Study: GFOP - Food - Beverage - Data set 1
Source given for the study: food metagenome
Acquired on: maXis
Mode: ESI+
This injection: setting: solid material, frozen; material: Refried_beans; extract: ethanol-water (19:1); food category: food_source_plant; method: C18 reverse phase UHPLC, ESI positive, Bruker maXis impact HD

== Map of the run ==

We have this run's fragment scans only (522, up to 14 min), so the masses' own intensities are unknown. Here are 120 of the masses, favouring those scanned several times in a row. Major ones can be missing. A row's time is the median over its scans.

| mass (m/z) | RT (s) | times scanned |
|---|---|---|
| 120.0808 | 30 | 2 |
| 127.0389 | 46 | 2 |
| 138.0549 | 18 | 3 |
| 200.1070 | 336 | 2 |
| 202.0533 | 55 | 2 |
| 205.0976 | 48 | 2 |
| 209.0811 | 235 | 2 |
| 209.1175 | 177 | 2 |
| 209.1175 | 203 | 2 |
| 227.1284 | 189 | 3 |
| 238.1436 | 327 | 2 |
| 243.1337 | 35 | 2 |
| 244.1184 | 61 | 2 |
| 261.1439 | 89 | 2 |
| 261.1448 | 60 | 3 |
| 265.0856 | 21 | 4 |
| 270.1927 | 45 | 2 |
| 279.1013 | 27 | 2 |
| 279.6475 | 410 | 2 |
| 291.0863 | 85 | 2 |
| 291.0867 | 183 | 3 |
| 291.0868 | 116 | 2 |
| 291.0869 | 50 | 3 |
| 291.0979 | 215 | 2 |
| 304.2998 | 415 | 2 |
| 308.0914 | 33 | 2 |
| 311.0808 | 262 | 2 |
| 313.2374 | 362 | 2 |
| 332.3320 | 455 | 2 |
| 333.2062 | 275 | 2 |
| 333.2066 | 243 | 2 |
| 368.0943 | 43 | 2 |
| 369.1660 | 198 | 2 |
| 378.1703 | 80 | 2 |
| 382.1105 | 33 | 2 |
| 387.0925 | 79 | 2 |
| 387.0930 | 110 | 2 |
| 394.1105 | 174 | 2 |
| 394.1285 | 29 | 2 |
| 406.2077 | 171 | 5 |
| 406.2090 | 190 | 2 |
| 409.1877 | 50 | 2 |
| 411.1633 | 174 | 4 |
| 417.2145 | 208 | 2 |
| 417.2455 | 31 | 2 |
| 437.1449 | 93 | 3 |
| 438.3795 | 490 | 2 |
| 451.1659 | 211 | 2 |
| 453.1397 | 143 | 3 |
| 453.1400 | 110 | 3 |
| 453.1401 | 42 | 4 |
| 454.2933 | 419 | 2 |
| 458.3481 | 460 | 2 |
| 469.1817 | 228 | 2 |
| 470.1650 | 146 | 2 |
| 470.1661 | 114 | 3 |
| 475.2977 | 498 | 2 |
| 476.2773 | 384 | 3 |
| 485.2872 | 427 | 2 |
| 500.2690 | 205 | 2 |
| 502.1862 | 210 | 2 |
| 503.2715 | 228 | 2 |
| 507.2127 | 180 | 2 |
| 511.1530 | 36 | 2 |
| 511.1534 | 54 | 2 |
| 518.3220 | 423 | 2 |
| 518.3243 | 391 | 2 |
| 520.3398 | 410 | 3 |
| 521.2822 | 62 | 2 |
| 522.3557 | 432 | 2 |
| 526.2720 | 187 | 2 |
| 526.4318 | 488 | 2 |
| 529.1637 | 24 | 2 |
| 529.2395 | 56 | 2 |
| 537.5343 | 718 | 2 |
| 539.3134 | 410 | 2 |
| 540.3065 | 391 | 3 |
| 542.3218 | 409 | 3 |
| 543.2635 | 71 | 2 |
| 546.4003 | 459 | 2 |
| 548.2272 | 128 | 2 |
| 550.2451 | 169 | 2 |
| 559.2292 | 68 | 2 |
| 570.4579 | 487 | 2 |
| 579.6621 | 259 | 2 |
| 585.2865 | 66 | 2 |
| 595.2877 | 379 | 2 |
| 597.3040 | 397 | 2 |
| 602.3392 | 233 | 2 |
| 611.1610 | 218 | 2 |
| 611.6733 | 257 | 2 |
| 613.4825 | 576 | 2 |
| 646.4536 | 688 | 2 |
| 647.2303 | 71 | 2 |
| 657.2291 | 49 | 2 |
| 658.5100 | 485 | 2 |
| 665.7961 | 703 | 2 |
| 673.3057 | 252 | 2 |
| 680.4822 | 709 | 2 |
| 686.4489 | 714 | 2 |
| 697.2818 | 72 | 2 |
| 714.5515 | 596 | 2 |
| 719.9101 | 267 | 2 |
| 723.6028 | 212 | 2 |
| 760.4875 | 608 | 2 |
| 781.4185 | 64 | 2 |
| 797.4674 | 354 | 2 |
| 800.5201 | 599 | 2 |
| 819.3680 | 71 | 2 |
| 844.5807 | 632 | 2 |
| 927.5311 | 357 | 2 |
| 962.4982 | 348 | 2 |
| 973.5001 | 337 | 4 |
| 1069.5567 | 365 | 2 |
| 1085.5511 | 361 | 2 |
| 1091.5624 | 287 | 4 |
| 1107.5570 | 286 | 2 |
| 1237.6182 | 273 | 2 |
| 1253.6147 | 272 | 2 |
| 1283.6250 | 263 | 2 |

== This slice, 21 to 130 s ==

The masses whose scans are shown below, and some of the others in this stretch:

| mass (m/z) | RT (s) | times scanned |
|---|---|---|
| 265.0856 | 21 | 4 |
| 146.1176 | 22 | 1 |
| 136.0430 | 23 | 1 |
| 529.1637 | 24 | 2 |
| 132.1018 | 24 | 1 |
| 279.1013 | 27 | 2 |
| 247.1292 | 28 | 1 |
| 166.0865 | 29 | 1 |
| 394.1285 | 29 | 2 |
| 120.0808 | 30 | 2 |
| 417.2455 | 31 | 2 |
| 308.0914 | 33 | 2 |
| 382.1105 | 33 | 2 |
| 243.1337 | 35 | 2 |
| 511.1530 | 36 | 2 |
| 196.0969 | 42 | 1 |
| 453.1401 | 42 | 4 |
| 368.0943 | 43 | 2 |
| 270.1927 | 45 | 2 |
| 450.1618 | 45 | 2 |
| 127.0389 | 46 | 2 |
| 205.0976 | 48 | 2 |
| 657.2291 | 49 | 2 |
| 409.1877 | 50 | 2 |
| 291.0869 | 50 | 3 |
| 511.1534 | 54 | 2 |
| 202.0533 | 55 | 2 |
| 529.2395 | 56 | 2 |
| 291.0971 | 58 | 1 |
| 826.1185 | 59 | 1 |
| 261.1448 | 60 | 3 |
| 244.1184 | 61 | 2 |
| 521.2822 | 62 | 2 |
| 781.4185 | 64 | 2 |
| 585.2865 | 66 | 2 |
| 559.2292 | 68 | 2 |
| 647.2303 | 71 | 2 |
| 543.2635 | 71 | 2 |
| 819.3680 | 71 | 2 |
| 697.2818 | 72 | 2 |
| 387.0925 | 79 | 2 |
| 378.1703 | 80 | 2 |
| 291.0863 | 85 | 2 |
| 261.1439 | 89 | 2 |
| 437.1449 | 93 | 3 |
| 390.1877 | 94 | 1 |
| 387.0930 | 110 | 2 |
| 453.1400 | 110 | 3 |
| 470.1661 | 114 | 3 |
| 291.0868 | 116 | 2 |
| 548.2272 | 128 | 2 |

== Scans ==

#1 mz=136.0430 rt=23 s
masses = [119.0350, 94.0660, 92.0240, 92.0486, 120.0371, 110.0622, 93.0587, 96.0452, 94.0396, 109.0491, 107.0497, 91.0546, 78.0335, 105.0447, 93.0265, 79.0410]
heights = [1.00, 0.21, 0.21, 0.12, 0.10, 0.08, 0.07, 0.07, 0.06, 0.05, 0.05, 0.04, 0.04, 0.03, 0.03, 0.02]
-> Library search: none. Formula: undetermined.

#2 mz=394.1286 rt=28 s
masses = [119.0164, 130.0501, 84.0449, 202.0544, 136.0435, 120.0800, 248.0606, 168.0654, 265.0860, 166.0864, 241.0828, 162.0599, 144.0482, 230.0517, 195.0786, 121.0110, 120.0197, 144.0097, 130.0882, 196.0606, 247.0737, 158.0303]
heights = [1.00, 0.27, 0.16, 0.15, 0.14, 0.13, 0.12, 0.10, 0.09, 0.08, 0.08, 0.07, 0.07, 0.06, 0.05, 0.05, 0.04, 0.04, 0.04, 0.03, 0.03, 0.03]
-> [M+H]+ of C14H23N3O8S, probably CSCC(NC(=O)CCC(NC(=O)CCC(N)C(=O)O)C(=O)O)C(=O)O.
Structure candidates for C14H23N3O8S [M+H]+, most likely first: CSCC(NC(=O)CCC(NC(=O)CCC(N)C(=O)O)C(=O)O)C(=O)O: 74% | other: 26%

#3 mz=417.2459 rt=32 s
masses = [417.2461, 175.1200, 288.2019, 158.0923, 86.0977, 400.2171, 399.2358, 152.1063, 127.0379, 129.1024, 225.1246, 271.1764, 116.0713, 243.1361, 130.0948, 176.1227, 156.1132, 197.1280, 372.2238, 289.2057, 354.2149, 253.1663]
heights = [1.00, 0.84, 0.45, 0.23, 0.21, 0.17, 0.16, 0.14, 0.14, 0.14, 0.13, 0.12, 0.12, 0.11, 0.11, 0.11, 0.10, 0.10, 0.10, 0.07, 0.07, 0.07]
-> Likely formula C17H32N6O6 ([M+H]+, ion C17H33N6O6+). This scan alone may not settle the call.
Structure candidates for C17H32N6O6 [M+H]+, most likely first: Arg-Glu-Ile, CCC(C)C(NC(=O)C(CCC(=O)O)NC(=O)C(N)CCCN=C(N)N)C(=O)O: 13% | Arg-Glu-Leu, CC(C)CC(NC(=O)C(CCC(=O)O)NC(=O)C(N)CCCN=C(N)N)C(=O)O: 8% | other: 79%

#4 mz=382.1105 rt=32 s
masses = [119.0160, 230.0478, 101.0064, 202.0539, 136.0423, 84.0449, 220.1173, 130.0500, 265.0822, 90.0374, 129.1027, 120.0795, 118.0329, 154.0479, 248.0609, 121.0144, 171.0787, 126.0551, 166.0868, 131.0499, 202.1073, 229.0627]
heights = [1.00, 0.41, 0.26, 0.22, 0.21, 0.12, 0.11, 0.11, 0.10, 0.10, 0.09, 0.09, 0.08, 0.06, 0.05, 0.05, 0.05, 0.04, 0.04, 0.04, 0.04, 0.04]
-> Likely formula C13H23N3O6S2 ([M+H]+, ion C13H24N3O6S2+).
Structure candidates for C13H23N3O6S2 [M+H]+, most likely first: CSCC(N)C(=O)NC(CCC(=O)NC(CSC)C(=O)O)C(=O)O (in silico): 10% | other: 90%

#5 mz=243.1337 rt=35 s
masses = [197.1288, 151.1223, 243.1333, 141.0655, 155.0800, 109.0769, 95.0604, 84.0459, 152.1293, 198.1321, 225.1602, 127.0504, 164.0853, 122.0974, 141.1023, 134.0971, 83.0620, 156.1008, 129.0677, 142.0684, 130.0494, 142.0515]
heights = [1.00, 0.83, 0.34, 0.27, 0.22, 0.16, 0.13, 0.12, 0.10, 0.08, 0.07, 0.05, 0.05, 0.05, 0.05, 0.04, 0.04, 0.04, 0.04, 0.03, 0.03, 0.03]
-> Best ion formula, uncertain: C11H19N2O4+. This scan alone may not settle the call.

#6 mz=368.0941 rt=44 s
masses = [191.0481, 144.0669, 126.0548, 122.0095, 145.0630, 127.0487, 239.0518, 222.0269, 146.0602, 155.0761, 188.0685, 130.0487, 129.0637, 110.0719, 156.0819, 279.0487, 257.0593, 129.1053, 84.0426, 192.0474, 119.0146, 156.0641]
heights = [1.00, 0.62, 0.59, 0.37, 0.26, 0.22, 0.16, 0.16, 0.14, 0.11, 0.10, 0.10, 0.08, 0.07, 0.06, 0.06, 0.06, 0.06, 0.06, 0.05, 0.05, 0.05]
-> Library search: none. Formula: undetermined. Precursor loses C5H7NO3 to 239.0518. By mass alone: 126.0548 C6H8NO2+.

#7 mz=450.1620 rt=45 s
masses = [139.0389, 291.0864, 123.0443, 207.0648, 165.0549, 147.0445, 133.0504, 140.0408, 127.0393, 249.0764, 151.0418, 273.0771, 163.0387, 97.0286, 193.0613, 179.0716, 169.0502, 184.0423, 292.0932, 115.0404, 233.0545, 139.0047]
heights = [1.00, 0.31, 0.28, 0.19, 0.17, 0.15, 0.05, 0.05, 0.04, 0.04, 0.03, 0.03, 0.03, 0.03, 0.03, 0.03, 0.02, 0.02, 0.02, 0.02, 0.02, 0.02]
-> Likely formula C18H24O12 ([M+NH4]+, ion C18H28NO12+). This scan alone may not settle the call.

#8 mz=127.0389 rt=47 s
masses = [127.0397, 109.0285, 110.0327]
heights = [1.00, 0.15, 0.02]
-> Composition C6H7O3+; not identified further. This scan alone may not settle the call.

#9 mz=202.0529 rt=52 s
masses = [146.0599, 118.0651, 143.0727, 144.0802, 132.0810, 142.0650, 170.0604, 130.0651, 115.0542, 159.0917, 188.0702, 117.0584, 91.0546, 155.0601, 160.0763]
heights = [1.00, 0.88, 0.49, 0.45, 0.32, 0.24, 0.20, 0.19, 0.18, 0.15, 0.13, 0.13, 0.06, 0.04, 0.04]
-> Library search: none. Formula: undetermined. By mass alone: 91.0546 C7H7+.

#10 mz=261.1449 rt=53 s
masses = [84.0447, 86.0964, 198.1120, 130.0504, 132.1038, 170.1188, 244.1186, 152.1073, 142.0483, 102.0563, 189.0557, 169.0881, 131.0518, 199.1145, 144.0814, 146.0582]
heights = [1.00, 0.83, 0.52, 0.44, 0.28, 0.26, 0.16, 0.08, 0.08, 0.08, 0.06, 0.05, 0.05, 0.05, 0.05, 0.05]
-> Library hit: gamma-Glutamylleucine; C11H20N2O5; [M+H]+; CC(C)CC(NC(=O)CCC(N)C(=O)O)C(=O)O. Regioisomers cannot be ruled out by MS2.

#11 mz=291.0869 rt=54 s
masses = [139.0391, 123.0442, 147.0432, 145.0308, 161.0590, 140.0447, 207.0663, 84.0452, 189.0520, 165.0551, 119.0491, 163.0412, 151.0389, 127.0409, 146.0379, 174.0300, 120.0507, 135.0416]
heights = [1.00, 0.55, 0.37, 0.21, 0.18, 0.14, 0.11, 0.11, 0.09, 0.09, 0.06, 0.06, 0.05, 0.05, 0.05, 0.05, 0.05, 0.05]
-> Composition C15H15O6+; not identified further. This scan alone may not settle the call.

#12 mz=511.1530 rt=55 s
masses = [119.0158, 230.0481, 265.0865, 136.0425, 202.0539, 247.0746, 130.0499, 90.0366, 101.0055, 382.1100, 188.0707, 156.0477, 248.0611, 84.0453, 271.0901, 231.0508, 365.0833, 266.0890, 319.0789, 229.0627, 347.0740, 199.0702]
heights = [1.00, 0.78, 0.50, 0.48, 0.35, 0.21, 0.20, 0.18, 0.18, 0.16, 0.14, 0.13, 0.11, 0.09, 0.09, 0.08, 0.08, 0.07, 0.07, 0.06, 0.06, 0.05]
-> Likely formula C18H30N4O9S2 ([M+H]+, ion C18H31N4O9S2+). Class: Carboxylic acids and derivatives.
Structure candidates for C18H30N4O9S2 [M+H]+, most likely first: CSCC(NC(=O)CCC(NC(=O)C(CSC)NC(=O)CCC(N)C(=O)O)C(=O)O)C(=O)O (in silico): 20% | other: 80%

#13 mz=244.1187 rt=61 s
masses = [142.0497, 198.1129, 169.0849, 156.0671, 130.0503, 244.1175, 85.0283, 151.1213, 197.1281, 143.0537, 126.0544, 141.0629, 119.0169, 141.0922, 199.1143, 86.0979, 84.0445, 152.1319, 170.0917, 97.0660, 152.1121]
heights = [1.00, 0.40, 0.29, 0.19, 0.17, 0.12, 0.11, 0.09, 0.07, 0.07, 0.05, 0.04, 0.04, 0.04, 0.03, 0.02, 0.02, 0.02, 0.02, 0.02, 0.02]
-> Comes out with scan 10, and the two masses fit one molecule, C11H20N2O5, as [M+H]+ there and [M+H-NH3]+ here. So this ion is probably C11H18NO5+.

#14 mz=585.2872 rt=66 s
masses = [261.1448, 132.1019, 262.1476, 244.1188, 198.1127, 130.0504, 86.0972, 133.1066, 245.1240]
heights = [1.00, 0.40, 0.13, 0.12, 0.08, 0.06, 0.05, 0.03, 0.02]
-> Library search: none. Formula: undetermined. By mass alone: 132.1019 C6H14NO2+, 130.0504 C5H8NO3+.

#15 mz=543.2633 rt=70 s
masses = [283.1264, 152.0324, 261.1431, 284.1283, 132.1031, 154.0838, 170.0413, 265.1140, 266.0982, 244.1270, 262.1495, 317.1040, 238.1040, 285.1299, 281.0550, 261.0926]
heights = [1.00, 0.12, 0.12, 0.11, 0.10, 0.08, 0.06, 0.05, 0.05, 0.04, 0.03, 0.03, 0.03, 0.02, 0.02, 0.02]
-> Composition C22H40N4NaO10+; not identified further.

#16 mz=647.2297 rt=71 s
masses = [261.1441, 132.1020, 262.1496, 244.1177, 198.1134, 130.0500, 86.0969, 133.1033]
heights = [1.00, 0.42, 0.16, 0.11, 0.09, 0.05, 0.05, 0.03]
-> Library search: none. Formula: undetermined. By mass alone: 132.1020 C6H14NO2+, 130.0500 C5H8NO3+, 86.0969 C5H12N+.

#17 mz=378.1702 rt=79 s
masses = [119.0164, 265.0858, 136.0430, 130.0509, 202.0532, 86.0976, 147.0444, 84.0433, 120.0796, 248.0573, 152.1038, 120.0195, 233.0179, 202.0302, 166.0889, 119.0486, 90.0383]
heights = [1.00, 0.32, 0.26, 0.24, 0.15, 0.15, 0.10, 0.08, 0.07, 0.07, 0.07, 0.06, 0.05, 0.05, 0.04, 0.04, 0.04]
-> Likely formula C15H27N3O6S ([M+H]+, ion C15H28N3O6S+). Class: Carboxylic acids and derivatives.

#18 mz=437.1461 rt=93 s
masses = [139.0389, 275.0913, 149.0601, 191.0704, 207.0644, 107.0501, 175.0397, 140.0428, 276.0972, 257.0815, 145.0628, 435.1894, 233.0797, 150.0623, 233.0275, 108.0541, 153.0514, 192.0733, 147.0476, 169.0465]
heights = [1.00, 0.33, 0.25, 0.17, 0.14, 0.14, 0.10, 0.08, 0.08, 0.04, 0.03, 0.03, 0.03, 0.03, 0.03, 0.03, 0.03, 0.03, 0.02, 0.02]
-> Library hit: OCC1OC(Oc2cc(O)c3c(c2)OC(c2ccc(O)cc2)C(O)C3)C(O)C(O)C1O; C21H24O10; [M+H]+. Stereochemistry is not determined.

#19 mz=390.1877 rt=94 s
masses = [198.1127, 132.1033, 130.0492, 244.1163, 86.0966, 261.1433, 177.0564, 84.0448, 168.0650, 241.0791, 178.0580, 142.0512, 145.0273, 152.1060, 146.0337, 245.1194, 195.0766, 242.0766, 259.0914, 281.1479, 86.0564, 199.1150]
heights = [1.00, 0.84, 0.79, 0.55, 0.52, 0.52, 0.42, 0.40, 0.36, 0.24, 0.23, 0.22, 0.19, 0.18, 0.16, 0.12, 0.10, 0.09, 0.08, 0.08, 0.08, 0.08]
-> Likely formula C16H27N3O8 ([M+H]+, ion C16H28N3O8+). Class: Carboxylic acids and derivatives.
Structure candidates for C16H27N3O8 [M+H]+, most likely first: CC(C)CC(NC(=O)CCC(NC(=O)CCC(N)C(=O)O)C(=O)O)C(=O)O (in silico): 20% | other: 80%

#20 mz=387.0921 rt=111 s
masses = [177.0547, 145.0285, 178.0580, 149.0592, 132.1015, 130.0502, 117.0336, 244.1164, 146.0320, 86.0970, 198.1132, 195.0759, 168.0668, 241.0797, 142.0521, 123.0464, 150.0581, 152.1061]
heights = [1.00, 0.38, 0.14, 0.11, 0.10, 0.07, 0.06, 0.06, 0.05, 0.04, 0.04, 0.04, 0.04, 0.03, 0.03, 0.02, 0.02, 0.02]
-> Tentatively O-Feruloylgalactaric acid, COc1cc(C=CC(=O)OC(C(=O)O)C(O)C(O)C(O)C(=O)O)ccc1O (C16H18O11, [M+H]+). This ion alone may not settle the call.

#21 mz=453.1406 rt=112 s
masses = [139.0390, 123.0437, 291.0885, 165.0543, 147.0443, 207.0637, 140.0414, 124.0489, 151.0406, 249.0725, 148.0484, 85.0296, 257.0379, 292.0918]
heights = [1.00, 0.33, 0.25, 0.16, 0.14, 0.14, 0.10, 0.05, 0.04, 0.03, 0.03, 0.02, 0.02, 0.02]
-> Tentatively Catechin 7-O-glucopyranoside, OCC1OC(Oc2cc(O)c3c(c2)OC(c2ccc(O)c(O)c2)C(O)C3)C(O)C(O)C1O or a related isomer (C21H24O11, [M+H]+).
Structure candidates for C21H24O11 [M+H]+, most likely first: Catechin 7-O-glucopyranoside, OCC1OC(Oc2cc(O)c3c(c2)OC(c2ccc(O)c(O)c2)C(O)C3)C(O)C(O)C1O: 48% | Catechin-5-O-glucoside, OCC1OC(Oc2cc(O)cc3c2CC(O)C(c2ccc(O)c(O)c2)O3)C(O)C(O)C1O: 17% | Catechin 4'-O-glucopyranoside, OCC1OC(Oc2ccc(C3Oc4cc(O)cc(O)c4CC3O)cc2O)C(O)C(O)C1O: 7% | Catechin 3'-glucoside, OCC1OC(Oc2cc(C3Oc4cc(O)cc(O)c4CC3O)ccc2O)C(O)C(O)C1O: 5% | other: 23%

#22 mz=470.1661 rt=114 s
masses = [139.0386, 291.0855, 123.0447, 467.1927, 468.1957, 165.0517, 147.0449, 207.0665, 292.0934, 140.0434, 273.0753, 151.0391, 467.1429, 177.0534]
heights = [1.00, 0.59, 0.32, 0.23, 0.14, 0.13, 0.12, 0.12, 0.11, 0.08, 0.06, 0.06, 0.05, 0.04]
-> Comes out with scan 21, and together they fit one molecule, C21H24O11, as [M+H]+ there and [M+NH4]+ here. Tentatively Catechin 7-O-glucopyranoside, OCC1OC(Oc2cc(O)c3c(c2)OC(c2ccc(O)c(O)c2)C(O)C3)C(O)C(O)C1O or a related isomer (C21H24O11, [M+NH4]+). Class: Flavonoids.
Structure candidates for C21H24O11 [M+NH4]+, most likely first: Catechin 7-O-glucopyranoside, OCC1OC(Oc2cc(O)c3c(c2)OC(c2ccc(O)c(O)c2)C(O)C3)C(O)C(O)C1O: 22% | Catechin 3-O-glucose, OCC1OC(OC2Cc3c(O)cc(O)cc3OC2c2ccc(O)c(O)c2)C(O)C(O)C1O: 11% | Catechin-5-O-glucoside, OCC1OC(Oc2cc(O)cc3c2CC(O)C(c2ccc(O)c(O)c2)O3)C(O)C(O)C1O: 10% | Catechin 3'-glucoside, OCC1OC(Oc2cc(C3Oc4cc(O)cc(O)c4CC3O)ccc2O)C(O)C(O)C1O: 4% | Catechin 4'-O-glucopyranoside, OCC1OC(Oc2ccc(C3Oc4cc(O)cc(O)c4CC3O)cc2O)C(O)C(O)C1O: 4% | other: 49%

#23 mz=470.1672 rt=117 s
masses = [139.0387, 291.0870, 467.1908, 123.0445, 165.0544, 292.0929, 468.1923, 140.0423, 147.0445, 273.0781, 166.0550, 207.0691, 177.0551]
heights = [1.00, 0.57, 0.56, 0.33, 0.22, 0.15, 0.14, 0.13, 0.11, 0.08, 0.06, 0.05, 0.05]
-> Comes out with scan 21, and together they fit one molecule, C21H24O11, as [M+H]+ there and [M+NH4]+ here. Tentatively Catechin 7-O-glucopyranoside, OCC1OC(Oc2cc(O)c3c(c2)OC(c2ccc(O)c(O)c2)C(O)C3)C(O)C(O)C1O or a related isomer (C21H24O11, [M+NH4]+).
Structure candidates for C21H24O11 [M+NH4]+, most likely first: Catechin 7-O-glucopyranoside, OCC1OC(Oc2cc(O)c3c(c2)OC(c2ccc(O)c(O)c2)C(O)C3)C(O)C(O)C1O: 21% | Catechin 3-O-glucose, OCC1OC(OC2Cc3c(O)cc(O)cc3OC2c2ccc(O)c(O)c2)C(O)C(O)C1O: 11% | Catechin-5-O-glucoside, OCC1OC(Oc2cc(O)cc3c2CC(O)C(c2ccc(O)c(O)c2)O3)C(O)C(O)C1O: 10% | Catechin 3'-glucoside, OCC1OC(Oc2cc(C3Oc4cc(O)cc(O)c4CC3O)ccc2O)C(O)C(O)C1O: 4% | Catechin 4'-O-glucopyranoside, OCC1OC(Oc2ccc(C3Oc4cc(O)cc(O)c4CC3O)cc2O)C(O)C(O)C1O: 4% | other: 50%

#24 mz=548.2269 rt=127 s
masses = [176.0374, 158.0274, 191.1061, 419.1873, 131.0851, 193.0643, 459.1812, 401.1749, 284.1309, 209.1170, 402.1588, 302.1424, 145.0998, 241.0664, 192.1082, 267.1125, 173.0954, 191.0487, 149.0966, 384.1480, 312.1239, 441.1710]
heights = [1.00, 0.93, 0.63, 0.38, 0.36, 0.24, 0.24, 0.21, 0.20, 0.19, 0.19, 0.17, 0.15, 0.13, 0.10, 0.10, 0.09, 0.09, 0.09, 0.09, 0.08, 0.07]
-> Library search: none. Candidate ion formulas, none certain: C23H38N3O10S+, score 0.21. By mass alone: 149.0966 C10H13O+, 131.0851 C10H11+.

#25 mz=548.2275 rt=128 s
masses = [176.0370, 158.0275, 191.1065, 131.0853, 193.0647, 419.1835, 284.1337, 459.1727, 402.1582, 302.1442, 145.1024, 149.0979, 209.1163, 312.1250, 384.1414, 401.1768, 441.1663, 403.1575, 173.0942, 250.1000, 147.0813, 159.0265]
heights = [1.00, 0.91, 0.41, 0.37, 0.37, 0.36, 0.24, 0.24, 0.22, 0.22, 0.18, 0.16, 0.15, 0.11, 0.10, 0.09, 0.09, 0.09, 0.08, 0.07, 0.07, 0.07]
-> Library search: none. Formula: undetermined. Precursor loses C5H7NO3 to 419.1835. By mass alone: 131.0853 C10H11+.

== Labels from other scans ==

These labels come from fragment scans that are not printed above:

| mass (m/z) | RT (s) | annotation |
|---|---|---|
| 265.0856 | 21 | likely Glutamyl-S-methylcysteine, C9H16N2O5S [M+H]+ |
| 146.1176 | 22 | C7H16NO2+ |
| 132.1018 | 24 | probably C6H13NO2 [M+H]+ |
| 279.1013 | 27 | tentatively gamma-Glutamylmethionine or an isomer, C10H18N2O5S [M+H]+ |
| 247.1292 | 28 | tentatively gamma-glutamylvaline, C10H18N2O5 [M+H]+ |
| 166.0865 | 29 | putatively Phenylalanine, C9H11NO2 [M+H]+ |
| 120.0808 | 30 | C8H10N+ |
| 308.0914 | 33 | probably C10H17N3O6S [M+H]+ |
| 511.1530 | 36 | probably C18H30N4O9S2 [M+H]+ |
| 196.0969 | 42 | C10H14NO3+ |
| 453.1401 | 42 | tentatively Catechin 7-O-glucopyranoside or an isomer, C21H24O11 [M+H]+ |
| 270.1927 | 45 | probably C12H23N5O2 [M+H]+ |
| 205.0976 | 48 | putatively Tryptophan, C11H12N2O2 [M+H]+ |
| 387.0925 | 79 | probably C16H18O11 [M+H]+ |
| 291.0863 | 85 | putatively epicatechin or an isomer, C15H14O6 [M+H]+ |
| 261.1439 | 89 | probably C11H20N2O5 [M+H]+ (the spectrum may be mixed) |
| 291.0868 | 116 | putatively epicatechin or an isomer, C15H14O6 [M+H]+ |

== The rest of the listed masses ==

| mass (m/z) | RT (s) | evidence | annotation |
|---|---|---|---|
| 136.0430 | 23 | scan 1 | unknown |
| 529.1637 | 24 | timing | probably [2M+H]+ of the molecule that gives 265.0856 (likely Glutamyl-S-methylcysteine) |
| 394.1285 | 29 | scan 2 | likely CSCC(NC(=O)CCC(NC(=O)CCC(N)C(=O)O)C(=O)O)C(=O)O, C14H23N3O8S [M+H]+ |
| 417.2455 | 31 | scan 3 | probably C17H32N6O6 [M+H]+ |
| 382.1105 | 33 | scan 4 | probably C13H23N3O6S2 [M+H]+ |
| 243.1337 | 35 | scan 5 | tentatively C11H19N2O4+ |
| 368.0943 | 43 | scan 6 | unknown |
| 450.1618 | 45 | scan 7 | probably C18H24O12 [M+NH4]+ |
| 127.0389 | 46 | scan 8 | probably C6H7O3+ |
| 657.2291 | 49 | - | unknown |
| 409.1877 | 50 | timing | probably [2M+H]+ of the molecule that gives 205.0976 (putatively Tryptophan) |
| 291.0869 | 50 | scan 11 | probably C15H15O6+ |
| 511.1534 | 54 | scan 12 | probably C18H30N4O9S2 [M+H]+ |
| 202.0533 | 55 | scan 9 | unknown |
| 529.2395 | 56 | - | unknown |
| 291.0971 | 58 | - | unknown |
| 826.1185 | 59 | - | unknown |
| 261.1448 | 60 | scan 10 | putatively gamma-Glutamylleucine or an isomer, C11H20N2O5 [M+H]+ |
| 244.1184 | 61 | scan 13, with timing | probably [M+H-NH3]+ of the molecule that gives 261.1448 (putatively gamma-Glutamylleucine or an isomer) |
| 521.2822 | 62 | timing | probably [2M+H]+ of the molecule that gives 261.1448 (putatively gamma-Glutamylleucine or an isomer) |
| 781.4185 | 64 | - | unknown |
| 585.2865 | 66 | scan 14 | unknown |
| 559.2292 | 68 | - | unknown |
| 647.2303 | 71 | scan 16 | unknown |
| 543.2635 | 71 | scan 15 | C22H40N4NaO10+ |
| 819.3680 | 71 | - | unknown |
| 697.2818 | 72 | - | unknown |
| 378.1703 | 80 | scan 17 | probably C15H27N3O6S [M+H]+ |
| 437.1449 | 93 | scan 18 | putatively OCC1OC(Oc2cc(O)c3c(c2)OC(c2ccc(O)cc2)C(O)C3)C(O)C(O)C1O or an isomer, C21H24O10 [M+H]+ |
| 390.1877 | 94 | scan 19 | probably C16H27N3O8 [M+H]+ |
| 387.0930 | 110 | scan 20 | tentatively O-Feruloylgalactaric acid, C16H18O11 [M+H]+ |
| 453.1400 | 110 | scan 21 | tentatively Catechin 7-O-glucopyranoside or an isomer, C21H24O11 [M+H]+ |
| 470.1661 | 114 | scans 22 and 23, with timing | probably [M+NH4]+ of the molecule that gives 453.1400 (tentatively Catechin 7-O-glucopyranoside or an isomer) |
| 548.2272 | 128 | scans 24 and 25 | unknown |

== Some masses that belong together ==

- At 21 s, 2 masses probably come from one molecule, likely Glutamyl-S-methylcysteine (C9H16N2O5S): 265.0856 [M+H]+ and 529.1637 [2M+H]+.
- At 48 s, 2 masses probably come from one molecule, putatively Tryptophan (C11H12N2O2): 205.0976 [M+H]+ and 409.1877 [2M+H]+.
- At 60 s, 3 masses probably come from one molecule, putatively gamma-Glutamylleucine or an isomer (C11H20N2O5): 261.1448 [M+H]+, 521.2822 [2M+H]+ and 244.1184 [M+H-NH3]+.
- At 110 s, 2 masses probably come from one molecule, tentatively Catechin 7-O-glucopyranoside or an isomer (C21H24O11): 453.1400 [M+H]+ and 470.1661 [M+NH4]+.